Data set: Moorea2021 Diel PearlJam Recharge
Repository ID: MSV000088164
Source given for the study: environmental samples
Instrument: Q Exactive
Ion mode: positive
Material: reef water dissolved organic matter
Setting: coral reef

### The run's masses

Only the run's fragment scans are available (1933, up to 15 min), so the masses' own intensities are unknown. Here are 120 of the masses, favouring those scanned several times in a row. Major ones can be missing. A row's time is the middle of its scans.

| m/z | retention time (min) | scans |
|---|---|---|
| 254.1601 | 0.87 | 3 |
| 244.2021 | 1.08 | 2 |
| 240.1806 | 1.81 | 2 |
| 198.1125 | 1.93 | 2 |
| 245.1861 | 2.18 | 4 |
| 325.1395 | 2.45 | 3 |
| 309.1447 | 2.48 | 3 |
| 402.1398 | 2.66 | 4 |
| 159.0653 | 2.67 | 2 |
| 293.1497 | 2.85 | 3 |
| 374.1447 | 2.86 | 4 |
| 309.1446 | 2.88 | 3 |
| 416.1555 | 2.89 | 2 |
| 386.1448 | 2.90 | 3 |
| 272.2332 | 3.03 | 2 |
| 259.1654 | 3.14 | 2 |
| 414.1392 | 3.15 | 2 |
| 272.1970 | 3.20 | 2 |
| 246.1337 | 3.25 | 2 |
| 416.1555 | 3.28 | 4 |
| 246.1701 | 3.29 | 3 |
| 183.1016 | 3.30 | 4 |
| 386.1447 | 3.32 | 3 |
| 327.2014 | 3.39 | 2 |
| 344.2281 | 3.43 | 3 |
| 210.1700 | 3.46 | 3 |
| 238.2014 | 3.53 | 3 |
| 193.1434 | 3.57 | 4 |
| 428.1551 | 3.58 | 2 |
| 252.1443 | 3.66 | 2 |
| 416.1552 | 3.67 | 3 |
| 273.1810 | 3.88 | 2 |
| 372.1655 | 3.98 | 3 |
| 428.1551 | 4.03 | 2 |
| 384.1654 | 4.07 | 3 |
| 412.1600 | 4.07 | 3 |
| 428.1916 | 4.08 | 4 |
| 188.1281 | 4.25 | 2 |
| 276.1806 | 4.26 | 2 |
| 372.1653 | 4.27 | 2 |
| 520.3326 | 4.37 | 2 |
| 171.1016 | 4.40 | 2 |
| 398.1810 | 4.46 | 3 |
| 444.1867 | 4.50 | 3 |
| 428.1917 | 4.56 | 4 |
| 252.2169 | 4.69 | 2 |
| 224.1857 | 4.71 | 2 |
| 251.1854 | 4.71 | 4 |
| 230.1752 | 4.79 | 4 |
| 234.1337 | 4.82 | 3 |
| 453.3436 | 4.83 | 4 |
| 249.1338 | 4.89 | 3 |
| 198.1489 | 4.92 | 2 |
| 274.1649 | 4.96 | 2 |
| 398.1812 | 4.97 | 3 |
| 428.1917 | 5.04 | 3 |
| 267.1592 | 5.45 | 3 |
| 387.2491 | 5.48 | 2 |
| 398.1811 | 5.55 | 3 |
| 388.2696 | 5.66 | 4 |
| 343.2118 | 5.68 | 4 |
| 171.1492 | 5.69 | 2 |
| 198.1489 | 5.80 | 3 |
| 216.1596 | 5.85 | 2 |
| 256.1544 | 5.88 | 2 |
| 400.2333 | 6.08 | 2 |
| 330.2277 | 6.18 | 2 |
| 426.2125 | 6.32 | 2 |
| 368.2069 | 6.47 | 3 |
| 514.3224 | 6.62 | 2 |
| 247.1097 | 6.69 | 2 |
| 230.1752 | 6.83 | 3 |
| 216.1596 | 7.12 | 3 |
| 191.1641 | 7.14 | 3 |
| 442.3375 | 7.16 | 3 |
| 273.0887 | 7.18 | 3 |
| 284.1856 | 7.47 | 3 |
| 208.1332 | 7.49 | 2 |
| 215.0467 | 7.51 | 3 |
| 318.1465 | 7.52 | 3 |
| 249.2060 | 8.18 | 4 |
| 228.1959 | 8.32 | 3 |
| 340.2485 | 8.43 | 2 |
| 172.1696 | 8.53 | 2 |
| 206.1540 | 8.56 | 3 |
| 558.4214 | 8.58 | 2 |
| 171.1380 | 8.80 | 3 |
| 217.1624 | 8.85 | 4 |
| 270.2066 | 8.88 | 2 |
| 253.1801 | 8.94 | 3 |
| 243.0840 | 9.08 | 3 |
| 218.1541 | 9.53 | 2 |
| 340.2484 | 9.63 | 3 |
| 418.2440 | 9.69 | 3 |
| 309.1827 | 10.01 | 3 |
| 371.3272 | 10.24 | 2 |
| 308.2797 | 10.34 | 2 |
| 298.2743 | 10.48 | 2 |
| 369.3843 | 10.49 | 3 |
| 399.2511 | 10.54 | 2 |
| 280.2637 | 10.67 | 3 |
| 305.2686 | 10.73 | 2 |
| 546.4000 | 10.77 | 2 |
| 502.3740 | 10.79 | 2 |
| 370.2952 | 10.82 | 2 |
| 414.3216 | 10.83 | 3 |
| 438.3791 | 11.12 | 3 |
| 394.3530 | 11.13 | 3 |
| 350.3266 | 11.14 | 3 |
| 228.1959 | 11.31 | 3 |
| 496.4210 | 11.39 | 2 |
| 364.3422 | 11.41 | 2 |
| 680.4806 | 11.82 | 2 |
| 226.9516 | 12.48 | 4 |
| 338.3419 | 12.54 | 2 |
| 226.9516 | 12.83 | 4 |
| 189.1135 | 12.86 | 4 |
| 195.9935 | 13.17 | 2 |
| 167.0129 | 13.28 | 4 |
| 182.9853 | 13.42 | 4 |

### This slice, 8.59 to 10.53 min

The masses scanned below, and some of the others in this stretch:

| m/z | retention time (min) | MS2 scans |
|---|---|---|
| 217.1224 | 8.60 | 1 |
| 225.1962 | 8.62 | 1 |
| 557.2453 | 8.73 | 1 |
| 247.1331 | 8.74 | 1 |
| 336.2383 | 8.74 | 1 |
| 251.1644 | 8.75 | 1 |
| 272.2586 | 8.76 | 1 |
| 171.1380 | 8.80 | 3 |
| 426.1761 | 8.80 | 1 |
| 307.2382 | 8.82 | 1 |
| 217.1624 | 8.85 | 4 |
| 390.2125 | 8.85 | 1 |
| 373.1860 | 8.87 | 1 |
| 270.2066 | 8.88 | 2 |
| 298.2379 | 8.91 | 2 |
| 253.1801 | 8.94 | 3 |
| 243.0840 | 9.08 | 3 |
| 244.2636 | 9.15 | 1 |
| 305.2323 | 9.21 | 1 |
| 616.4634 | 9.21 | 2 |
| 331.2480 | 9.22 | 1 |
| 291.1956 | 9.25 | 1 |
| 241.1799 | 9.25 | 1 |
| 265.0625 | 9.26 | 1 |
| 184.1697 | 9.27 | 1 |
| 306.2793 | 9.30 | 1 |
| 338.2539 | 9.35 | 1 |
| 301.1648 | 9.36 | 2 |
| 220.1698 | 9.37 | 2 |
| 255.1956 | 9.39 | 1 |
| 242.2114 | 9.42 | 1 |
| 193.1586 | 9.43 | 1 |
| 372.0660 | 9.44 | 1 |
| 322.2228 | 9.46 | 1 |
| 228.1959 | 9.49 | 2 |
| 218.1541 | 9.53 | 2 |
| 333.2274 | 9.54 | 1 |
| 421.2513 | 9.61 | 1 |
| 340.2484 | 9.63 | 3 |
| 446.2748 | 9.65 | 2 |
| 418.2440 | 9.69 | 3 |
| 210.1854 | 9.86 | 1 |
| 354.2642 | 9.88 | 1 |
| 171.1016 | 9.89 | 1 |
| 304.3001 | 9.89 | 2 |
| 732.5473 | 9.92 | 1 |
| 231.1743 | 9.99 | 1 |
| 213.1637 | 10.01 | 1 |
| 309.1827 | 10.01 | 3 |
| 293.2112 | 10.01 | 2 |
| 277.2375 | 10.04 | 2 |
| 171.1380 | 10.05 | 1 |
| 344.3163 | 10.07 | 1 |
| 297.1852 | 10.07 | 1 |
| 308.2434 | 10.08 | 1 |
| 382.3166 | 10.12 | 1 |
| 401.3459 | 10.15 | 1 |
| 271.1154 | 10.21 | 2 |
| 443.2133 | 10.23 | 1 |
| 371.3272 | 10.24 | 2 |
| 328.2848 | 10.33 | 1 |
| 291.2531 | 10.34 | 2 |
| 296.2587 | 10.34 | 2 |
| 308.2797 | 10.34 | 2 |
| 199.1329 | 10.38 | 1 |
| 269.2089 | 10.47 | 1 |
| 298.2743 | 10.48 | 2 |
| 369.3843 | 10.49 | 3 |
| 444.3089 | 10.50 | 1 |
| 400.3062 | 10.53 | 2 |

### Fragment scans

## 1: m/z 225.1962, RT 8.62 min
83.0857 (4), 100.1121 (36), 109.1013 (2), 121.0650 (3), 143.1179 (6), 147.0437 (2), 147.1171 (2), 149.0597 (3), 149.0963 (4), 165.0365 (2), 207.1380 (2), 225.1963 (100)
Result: Best structure, with high confidence: Dicyclohexylurea, O=C(NC1CCCCC1)NC1CCCCC1 (C13H24N2O, [M+H]+). Estimated probability 0.91. Class: Organic carbonic acids and derivatives.
Candidates for C13H24N2O [M+H]+, with the chance of each: Dicyclohexylurea, O=C(NC1CCCCC1)NC1CCCCC1 (91%) | none of these (9%)
Annotated peaks: 83.0857 = C6H11+ (piece *C1CCCCC1) | 100.1121 = C6H14N+ (piece *NC1CCCCC1) | 109.1013 = C8H13+ | 121.0650 = C8H9O+ | 143.1179 = C7H15N2O+ (piece *NC(=O)NC1CCCCC1) | 147.1171 = C11H15+ | 225.1963 = C13H25N2O+ (precursor)

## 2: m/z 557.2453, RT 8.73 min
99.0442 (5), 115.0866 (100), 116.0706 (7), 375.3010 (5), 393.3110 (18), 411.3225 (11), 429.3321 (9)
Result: By mass alone: 116.0706 C5H10NO2+, 115.0866 C5H11N2O+. No confident formula. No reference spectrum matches.

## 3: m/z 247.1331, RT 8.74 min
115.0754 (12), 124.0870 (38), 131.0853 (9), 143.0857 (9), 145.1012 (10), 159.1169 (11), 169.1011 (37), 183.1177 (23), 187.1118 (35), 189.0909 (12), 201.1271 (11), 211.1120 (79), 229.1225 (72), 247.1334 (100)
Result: The ion is C15H19O3+. Estimated probability 1.00.
Annotated peaks: 115.0754 = C6H11O2+ | 131.0853 = C10H11+ | 143.0857 = C11H11+ | 145.1012 = C11H13+ | 159.1169 = C12H15+ (loss of C3H4O3) | 169.1011 = C13H13+ (loss of C2H6O3) | 183.1177 = C14H15+ (loss of CH2O2 + H2O) | 187.1118 = C13H15O+ (loss of C2H4O2) | 189.0909 = C12H13O2+ (loss of C3H6O) | 201.1271 = C14H17O+ (loss of CH2O2) | 211.1120 = C15H15O+ (loss of 2 H2O) | 229.1225 = C15H17O2+ (loss of H2O) | 247.1334 = C15H19O3+ (precursor)

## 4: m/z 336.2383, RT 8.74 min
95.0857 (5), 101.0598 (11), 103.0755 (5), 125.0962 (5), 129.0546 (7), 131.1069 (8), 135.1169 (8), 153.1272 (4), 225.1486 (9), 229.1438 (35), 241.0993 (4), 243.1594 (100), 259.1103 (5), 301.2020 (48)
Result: Ion C16H34NO6+, likely [M+NH4]+ of C16H30O6; structure open. Estimated probability 0.90.
Annotated peaks: 95.0857 = C7H11+ | 101.0598 = C5H9O2+ | 103.0755 = C5H11O2+ | 125.0962 = C8H13O+ | 129.0546 = C6H9O3+ | 131.1069 = C7H15O2+ | 135.1169 = C10H15+ | 153.1272 = C10H17O+ | 225.1486 = C13H21O3+ | 243.1594 = C13H23O4+ | 301.2020 = C16H29O5+ (loss of H2O + NH3)

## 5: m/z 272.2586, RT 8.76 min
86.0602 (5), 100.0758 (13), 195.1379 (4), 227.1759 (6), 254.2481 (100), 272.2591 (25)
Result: Ion C16H34NO2+, likely [M+H]+ of C16H33NO2; structure open. Estimated probability 0.91.
Annotated peaks: 86.0602 = C4H8NO+ | 100.0758 = C5H10NO+ | 254.2481 = C16H32NO+ (loss of H2O) | 272.2591 = C16H34NO2+ (precursor)

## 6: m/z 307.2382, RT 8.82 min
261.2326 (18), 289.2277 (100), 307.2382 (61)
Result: The ion is C18H31N2O2+. Estimated probability 0.99.
Annotated peaks: 261.2326 = C17H29N2+ (loss of CH2O2) | 289.2277 = C18H29N2O+ (loss of H2O) | 307.2382 = C18H31N2O2+ (precursor)

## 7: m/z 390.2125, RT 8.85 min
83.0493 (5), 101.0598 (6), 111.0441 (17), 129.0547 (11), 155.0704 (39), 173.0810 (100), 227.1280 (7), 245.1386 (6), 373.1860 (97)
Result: Ion C18H32NO8+, likely [M+NH4]+ of C18H28O8; structure open. Estimated probability 1.00. Class: Carboxylic acids and derivatives.
Candidates for C18H28O8 [M+NH4]+, with the chance of each: O=C1CCCCC(=O)OCCOC(=O)CCCCC(=O)OCCCCO1 (in silico) (11%) | none of these (89%)
Annotated peaks: 83.0493 = C5H7O+ | 101.0598 = C5H9O2+ | 111.0441 = C6H7O2+ | 129.0547 = C6H9O3+ | 155.0704 = C8H11O3+ | 173.0810 = C8H13O4+ | 227.1280 = C12H19O4+ | 245.1386 = C12H21O5+ | 373.1860 = C18H29O8+ (loss of NH3)

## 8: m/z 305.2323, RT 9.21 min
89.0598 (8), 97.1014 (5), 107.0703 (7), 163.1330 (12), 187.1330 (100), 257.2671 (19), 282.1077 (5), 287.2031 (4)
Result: Ion C16H33O5+, likely [M+H]+ of C16H32O5; structure open. Estimated probability 0.98.
Candidates for C16H32O5 [M+H]+, with the chance of each: CCCCOCCOCCOC(=O)CCCCCCCO (in silico) (13%) | none of these (87%)
Annotated peaks: 89.0598 = C4H9O2+ | 97.1014 = C7H13+ | 107.0703 = C4H11O3+ | 163.1330 = C8H19O3+ | 187.1330 = C10H19O3+

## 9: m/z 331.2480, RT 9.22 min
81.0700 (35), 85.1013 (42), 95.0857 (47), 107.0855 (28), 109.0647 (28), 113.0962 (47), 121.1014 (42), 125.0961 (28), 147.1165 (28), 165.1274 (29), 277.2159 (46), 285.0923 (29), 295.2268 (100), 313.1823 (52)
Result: Ion C18H35O5+, likely [M+H]+ of C18H34O5; structure open. Estimated probability 0.92.
Annotated peaks: 81.0700 = C6H9+ | 85.1013 = C6H13+ | 95.0857 = C7H11+ | 107.0855 = C8H11+ | 109.0647 = C7H9O+ | 113.0962 = C7H13O+ | 121.1014 = C9H13+ | 125.0961 = C8H13O+ | 147.1165 = C11H15+ | 165.1274 = C11H17O+ | 277.2159 = C18H29O2+ (loss of 3 H2O) | 295.2268 = C18H31O3+ (loss of 2 H2O)

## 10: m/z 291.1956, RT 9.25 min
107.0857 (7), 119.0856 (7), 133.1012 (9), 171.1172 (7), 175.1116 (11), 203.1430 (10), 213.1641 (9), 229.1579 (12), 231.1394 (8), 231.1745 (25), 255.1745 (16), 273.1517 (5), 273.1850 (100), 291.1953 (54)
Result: Ion C18H27O3+, likely [M+H]+ of C18H26O3; structure open. Estimated probability 0.96.
Annotated peaks: 107.0857 = C8H11+ | 119.0856 = C9H11+ | 133.1012 = C10H13+ | 171.1172 = C13H15+ | 175.1116 = C12H15O+ | 203.1430 = C14H19O+ (loss of C4H8O2) | 213.1641 = C16H21+ (loss of C2H6O3) | 229.1579 = C16H21O+ (loss of C2H6O2) | 231.1745 = C16H23O+ (loss of C2H4O2) | 255.1745 = C18H23O+ (loss of 2 H2O) | 273.1850 = C18H25O2+ (loss of H2O) | 291.1953 = C18H27O3+ (precursor)

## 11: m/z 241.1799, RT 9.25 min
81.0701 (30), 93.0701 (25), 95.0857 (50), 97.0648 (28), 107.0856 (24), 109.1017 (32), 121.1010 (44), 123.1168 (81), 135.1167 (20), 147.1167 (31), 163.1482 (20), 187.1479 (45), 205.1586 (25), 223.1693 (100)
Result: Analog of FA 18:2;O; mass difference -56.0626, -C4H8. That gives C14H24O3 ([M+H]+). The link is tentative.
Annotated peaks: 81.0701 = C6H9+ | 93.0701 = C7H9+ | 95.0857 = C7H11+ | 97.0648 = C6H9O+ | 107.0856 = C8H11+ | 109.1017 = C8H13+ | 121.1010 = C9H13+ | 123.1168 = C9H15+ | 135.1167 = C10H15+ | 147.1167 = C11H15+ | 163.1482 = C12H19+ (loss of C2H6O3) | 187.1479 = C14H19+ (loss of 3 H2O) | 205.1586 = C14H21O+ (loss of 2 H2O) | 223.1693 = C14H23O2+ (loss of H2O)

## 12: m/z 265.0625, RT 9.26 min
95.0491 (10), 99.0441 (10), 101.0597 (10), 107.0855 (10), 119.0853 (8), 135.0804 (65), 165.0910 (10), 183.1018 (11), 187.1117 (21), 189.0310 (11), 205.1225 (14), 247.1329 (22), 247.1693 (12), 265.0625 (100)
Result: Ion C13H14O4P+, likely [M+H]+ of C13H13O4P; structure open. A better scan would help confirm this. Estimated probability 0.92.
Candidates for C13H13O4P [M+H]+, with the chance of each: methyl diphenyl phosphate, COP(=O)(Oc1ccccc1)Oc1ccccc1 (26%) | none of these (74%)
Annotated peaks: 95.0491 = C6H7O+ | 107.0855 = C8H11+ | 119.0853 = C9H11+ | 135.0804 = C9H11O+ | 189.0310 = C7H10O4P+ (loss of C6H4) | 265.0625 = C13H14O4P+ (precursor)

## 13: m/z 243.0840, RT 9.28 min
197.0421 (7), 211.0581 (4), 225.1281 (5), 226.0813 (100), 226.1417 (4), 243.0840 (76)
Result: Ion formula probably C15H15OS+. Estimated probability 0.60.
Annotated peaks: 197.0421 = C13H9S+ (loss of C2H6O) | 211.0581 = C14H11S+ (loss of CH4O) | 226.0813 = C15H14S+• | 243.0840 = C15H15OS+ (precursor)

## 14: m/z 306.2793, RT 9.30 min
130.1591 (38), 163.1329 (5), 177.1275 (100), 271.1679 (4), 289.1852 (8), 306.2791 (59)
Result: Ion C20H36NO+, likely [M+H]+ of C20H35NO; structure open. Estimated probability 0.75. Class: Benzene and substituted derivatives.
Candidates for C20H35NO [M+H]+, with the chance of each: 2-tert-butyl-6-[(dibutylamino)methyl]-4-methylphenol, CCCCN(CCCC)Cc1cc(C)cc(C(C)(C)C)c1O (34%) | 2-tert-butyl-4-[(dibutylamino)methyl]-6-methylphenol, CCCCN(CCCC)Cc1cc(C)c(O)c(C(C)(C)C)c1 (4%) | none of these (62%)
Annotated peaks: 130.1591 = C8H20N+ | 177.1275 = C12H17O+ | 306.2791 = C20H36NO+ (precursor)

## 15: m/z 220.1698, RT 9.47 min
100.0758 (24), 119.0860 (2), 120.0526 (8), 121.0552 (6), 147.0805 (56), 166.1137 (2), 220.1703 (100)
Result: Ion C14H22NO+, likely [M+H]+ of C14H21NO; structure open. Estimated probability 0.99. Class: Benzene and substituted derivatives.
Annotated peaks: 100.0758 = C5H10NO+ | 119.0860 = C9H11+ | 147.0805 = C10H11O+ (loss of C4H11N) | 220.1703 = C14H22NO+ (precursor)

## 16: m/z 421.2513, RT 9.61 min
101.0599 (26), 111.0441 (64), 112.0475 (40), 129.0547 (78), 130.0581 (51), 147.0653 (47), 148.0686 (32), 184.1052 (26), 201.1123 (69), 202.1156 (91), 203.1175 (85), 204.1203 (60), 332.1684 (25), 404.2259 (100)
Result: Reads as magnesium adduct ion (MgC18H39NO8+). Estimated probability 0.69.

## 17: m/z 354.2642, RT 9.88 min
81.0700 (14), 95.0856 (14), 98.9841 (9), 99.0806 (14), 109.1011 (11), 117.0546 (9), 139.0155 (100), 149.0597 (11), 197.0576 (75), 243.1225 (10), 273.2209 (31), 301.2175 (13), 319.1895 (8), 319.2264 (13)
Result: Ion C20H36NO4+, likely [M+NH4]+ of C20H32O4; structure open.

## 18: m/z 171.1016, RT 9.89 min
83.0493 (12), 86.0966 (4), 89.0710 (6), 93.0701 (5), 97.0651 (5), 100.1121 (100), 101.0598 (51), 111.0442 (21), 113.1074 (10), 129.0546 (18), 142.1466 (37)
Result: The ion is C9H15O3+. Much of the strong signal is not assigned to this ion.

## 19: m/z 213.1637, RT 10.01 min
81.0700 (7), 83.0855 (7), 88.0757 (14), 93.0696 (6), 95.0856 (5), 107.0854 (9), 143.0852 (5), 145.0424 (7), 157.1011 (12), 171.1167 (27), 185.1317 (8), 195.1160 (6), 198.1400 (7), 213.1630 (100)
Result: The ion is C16H21+. Estimated probability 1.00.
Annotated peaks: 81.0700 = C6H9+ | 83.0855 = C6H11+ | 93.0696 = C7H9+ | 95.0856 = C7H11+ | 107.0854 = C8H11+ | 143.0852 = C11H11+ (loss of C5H10) | 157.1011 = C12H13+ (loss of C4H8) | 171.1167 = C13H15+ (loss of C3H6) | 185.1317 = C14H17+ (loss of C2H4) | 198.1400 = C15H18+• | 213.1630 = C16H21+ (precursor)

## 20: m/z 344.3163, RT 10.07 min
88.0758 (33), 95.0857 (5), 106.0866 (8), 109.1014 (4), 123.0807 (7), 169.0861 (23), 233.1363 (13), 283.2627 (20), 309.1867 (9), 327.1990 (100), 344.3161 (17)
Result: Ion formula probably C20H42NO3+. Much of the strong signal is not assigned to this ion.

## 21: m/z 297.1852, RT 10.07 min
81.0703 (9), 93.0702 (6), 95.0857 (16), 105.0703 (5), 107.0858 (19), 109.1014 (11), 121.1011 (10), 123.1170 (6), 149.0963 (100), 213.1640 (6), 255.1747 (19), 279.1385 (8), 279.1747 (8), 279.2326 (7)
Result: The ion is C20H25O2+. Estimated probability 1.00.
Annotated peaks: 81.0703 = C6H9+ | 93.0702 = C7H9+ | 95.0857 = C7H11+ | 105.0703 = C8H9+ | 107.0858 = C8H11+ | 109.1014 = C8H13+ | 121.1011 = C9H13+ | 123.1170 = C9H15+ | 149.0963 = C10H13O+ | 213.1640 = C16H21+ (loss of C4H4O2) | 255.1747 = C18H23O+ (loss of C2H2O) | 279.1747 = C20H23O+ (loss of H2O)

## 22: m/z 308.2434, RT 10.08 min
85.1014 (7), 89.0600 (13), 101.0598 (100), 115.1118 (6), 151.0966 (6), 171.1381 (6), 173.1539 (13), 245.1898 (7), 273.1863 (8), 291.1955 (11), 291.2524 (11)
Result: Ion C15H34NO5+, likely [M+NH4]+ of C15H30O5; structure open. Estimated probability 0.93.
Annotated peaks: 85.1014 = C6H13+ | 89.0600 = C4H9O2+ | 101.0598 = C5H9O2+ | 115.1118 = C7H15O+ | 151.0966 = C6H15O4+ | 173.1539 = C10H21O2+

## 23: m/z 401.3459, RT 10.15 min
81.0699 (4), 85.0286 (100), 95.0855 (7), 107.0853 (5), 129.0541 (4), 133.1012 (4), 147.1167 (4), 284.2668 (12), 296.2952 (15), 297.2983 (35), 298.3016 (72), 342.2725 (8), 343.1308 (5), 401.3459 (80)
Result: By mass alone: 95.0855 C7H11+, 85.0286 C4H5O2+. No confident formula. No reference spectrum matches.

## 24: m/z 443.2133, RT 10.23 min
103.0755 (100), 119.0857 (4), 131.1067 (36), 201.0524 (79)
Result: By mass alone: 131.1067 C7H15O2+, 103.0755 C5H11O2+. No confident formula. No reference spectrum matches.

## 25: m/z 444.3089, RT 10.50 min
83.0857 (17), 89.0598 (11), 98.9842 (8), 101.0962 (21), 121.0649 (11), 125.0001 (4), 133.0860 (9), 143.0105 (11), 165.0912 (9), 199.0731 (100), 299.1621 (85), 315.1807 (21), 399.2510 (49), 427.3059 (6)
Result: Ion formula probably C20H47NO7P+. Estimated probability 0.85.
Annotated peaks: 83.0857 = C6H11+ | 89.0598 = C4H9O2+ | 98.9842 = H4O4P+ | 101.0962 = C6H13O+ | 121.0649 = C8H9O+ | 125.0001 = C2H6O4P+ | 133.0860 = C6H13O3+ | 143.0105 = C2H8O5P+ | 165.0912 = C10H13O2+ | 199.0731 = C6H16O5P+ | 299.1621 = C12H28O6P+ | 399.2510 = C18H40O7P+ (loss of C2H7N)

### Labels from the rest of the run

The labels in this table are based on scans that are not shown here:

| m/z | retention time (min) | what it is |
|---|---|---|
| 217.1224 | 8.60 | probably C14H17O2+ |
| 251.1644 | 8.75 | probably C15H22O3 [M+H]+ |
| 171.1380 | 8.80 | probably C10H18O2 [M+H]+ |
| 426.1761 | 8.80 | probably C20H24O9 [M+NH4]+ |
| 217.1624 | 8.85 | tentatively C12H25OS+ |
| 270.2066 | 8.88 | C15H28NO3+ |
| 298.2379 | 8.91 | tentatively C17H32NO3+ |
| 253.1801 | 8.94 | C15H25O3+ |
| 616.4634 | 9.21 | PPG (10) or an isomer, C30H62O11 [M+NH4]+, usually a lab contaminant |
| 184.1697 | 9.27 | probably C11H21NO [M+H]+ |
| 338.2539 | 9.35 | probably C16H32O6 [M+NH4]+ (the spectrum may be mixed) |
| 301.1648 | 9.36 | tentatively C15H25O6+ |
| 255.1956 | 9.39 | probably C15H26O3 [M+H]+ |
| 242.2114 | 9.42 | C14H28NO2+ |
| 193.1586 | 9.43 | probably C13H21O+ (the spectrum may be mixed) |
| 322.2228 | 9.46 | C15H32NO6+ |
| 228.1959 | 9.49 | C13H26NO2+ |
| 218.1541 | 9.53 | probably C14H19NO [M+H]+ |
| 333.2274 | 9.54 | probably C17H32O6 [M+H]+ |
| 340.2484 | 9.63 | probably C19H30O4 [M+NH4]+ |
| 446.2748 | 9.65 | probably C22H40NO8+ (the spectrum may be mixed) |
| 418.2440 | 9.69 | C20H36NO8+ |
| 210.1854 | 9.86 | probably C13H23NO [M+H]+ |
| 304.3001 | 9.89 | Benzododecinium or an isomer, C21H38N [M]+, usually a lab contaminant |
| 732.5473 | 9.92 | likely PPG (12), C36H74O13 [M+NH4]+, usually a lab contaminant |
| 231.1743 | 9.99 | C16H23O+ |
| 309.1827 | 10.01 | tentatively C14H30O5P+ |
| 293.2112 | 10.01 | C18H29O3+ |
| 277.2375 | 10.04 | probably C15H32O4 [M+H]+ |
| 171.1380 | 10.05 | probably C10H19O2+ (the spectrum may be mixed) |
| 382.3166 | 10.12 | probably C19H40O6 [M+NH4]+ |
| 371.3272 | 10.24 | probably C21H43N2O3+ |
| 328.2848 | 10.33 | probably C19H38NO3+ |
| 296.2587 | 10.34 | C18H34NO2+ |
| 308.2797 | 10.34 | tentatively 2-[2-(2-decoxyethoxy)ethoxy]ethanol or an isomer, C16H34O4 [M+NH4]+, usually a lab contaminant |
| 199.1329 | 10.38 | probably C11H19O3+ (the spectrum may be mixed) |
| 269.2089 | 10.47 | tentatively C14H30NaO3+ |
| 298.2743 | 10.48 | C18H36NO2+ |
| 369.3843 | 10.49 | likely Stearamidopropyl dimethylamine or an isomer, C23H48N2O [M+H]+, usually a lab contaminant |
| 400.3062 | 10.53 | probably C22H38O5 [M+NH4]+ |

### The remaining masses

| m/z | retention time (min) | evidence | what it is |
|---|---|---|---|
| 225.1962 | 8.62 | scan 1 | Dicyclohexylurea, C13H24N2O [M+H]+, usually a lab contaminant |
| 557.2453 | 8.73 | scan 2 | unassigned |
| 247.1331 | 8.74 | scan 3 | C15H19O3+ |
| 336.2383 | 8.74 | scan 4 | probably C16H30O6 [M+NH4]+ |
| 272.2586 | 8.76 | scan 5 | probably C16H33NO2 [M+H]+ |
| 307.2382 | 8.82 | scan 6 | C18H31N2O2+ |
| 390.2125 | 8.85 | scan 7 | probably C18H28O8 [M+NH4]+ |
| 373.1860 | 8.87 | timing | probably [M+H]+ of the molecule that gives 390.2125 (C18H28O8) |
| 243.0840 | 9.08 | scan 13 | tentatively C15H15OS+ |
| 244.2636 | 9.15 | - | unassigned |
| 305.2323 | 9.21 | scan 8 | probably C16H32O5 [M+H]+ |
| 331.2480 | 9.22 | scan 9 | probably C18H34O5 [M+H]+ |
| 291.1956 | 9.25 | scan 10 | probably C18H26O3 [M+H]+ |
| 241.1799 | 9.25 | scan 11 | probably C14H24O3 [M+H]+ |
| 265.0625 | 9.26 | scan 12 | probably C13H13O4P [M+H]+ |
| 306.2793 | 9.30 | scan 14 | probably C20H35NO [M+H]+ |
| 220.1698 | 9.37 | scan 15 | probably C14H21NO [M+H]+ |
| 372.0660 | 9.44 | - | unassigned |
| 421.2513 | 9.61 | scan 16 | probably a magnesium adduct ion |
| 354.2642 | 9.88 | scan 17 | probably C20H32O4 [M+NH4]+ |
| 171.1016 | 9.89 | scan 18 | probably C9H15O3+ (the spectrum may be mixed) |
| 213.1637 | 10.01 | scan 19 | C16H21+ |
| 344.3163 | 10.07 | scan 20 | tentatively C20H42NO3+ (the spectrum may be mixed) |
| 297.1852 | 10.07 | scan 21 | C20H25O2+ |
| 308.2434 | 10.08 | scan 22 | probably C15H30O5 [M+NH4]+ |
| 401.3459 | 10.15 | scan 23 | unassigned |
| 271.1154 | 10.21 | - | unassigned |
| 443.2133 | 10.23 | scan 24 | unassigned |
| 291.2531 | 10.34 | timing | probably [M+H]+ of the molecule that gives 308.2797 (tentatively 2-[2-(2-decoxyethoxy)ethoxy]ethanol or an isomer), usually a lab contaminant |
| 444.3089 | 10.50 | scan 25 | tentatively C20H47NO7P+ |

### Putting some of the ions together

- At 8.85 min, 2 masses probably come from one molecule, C18H28O8: 390.2125 [M+NH4]+ and 373.1860 [M+H]+.
- At 10.34 min, 2 masses probably come from one molecule, tentatively 2-[2-(2-decoxyethoxy)ethoxy]ethanol or an isomer (C16H34O4), usually a lab contaminant: 308.2797 [M+NH4]+ and 291.2531 [M+H]+.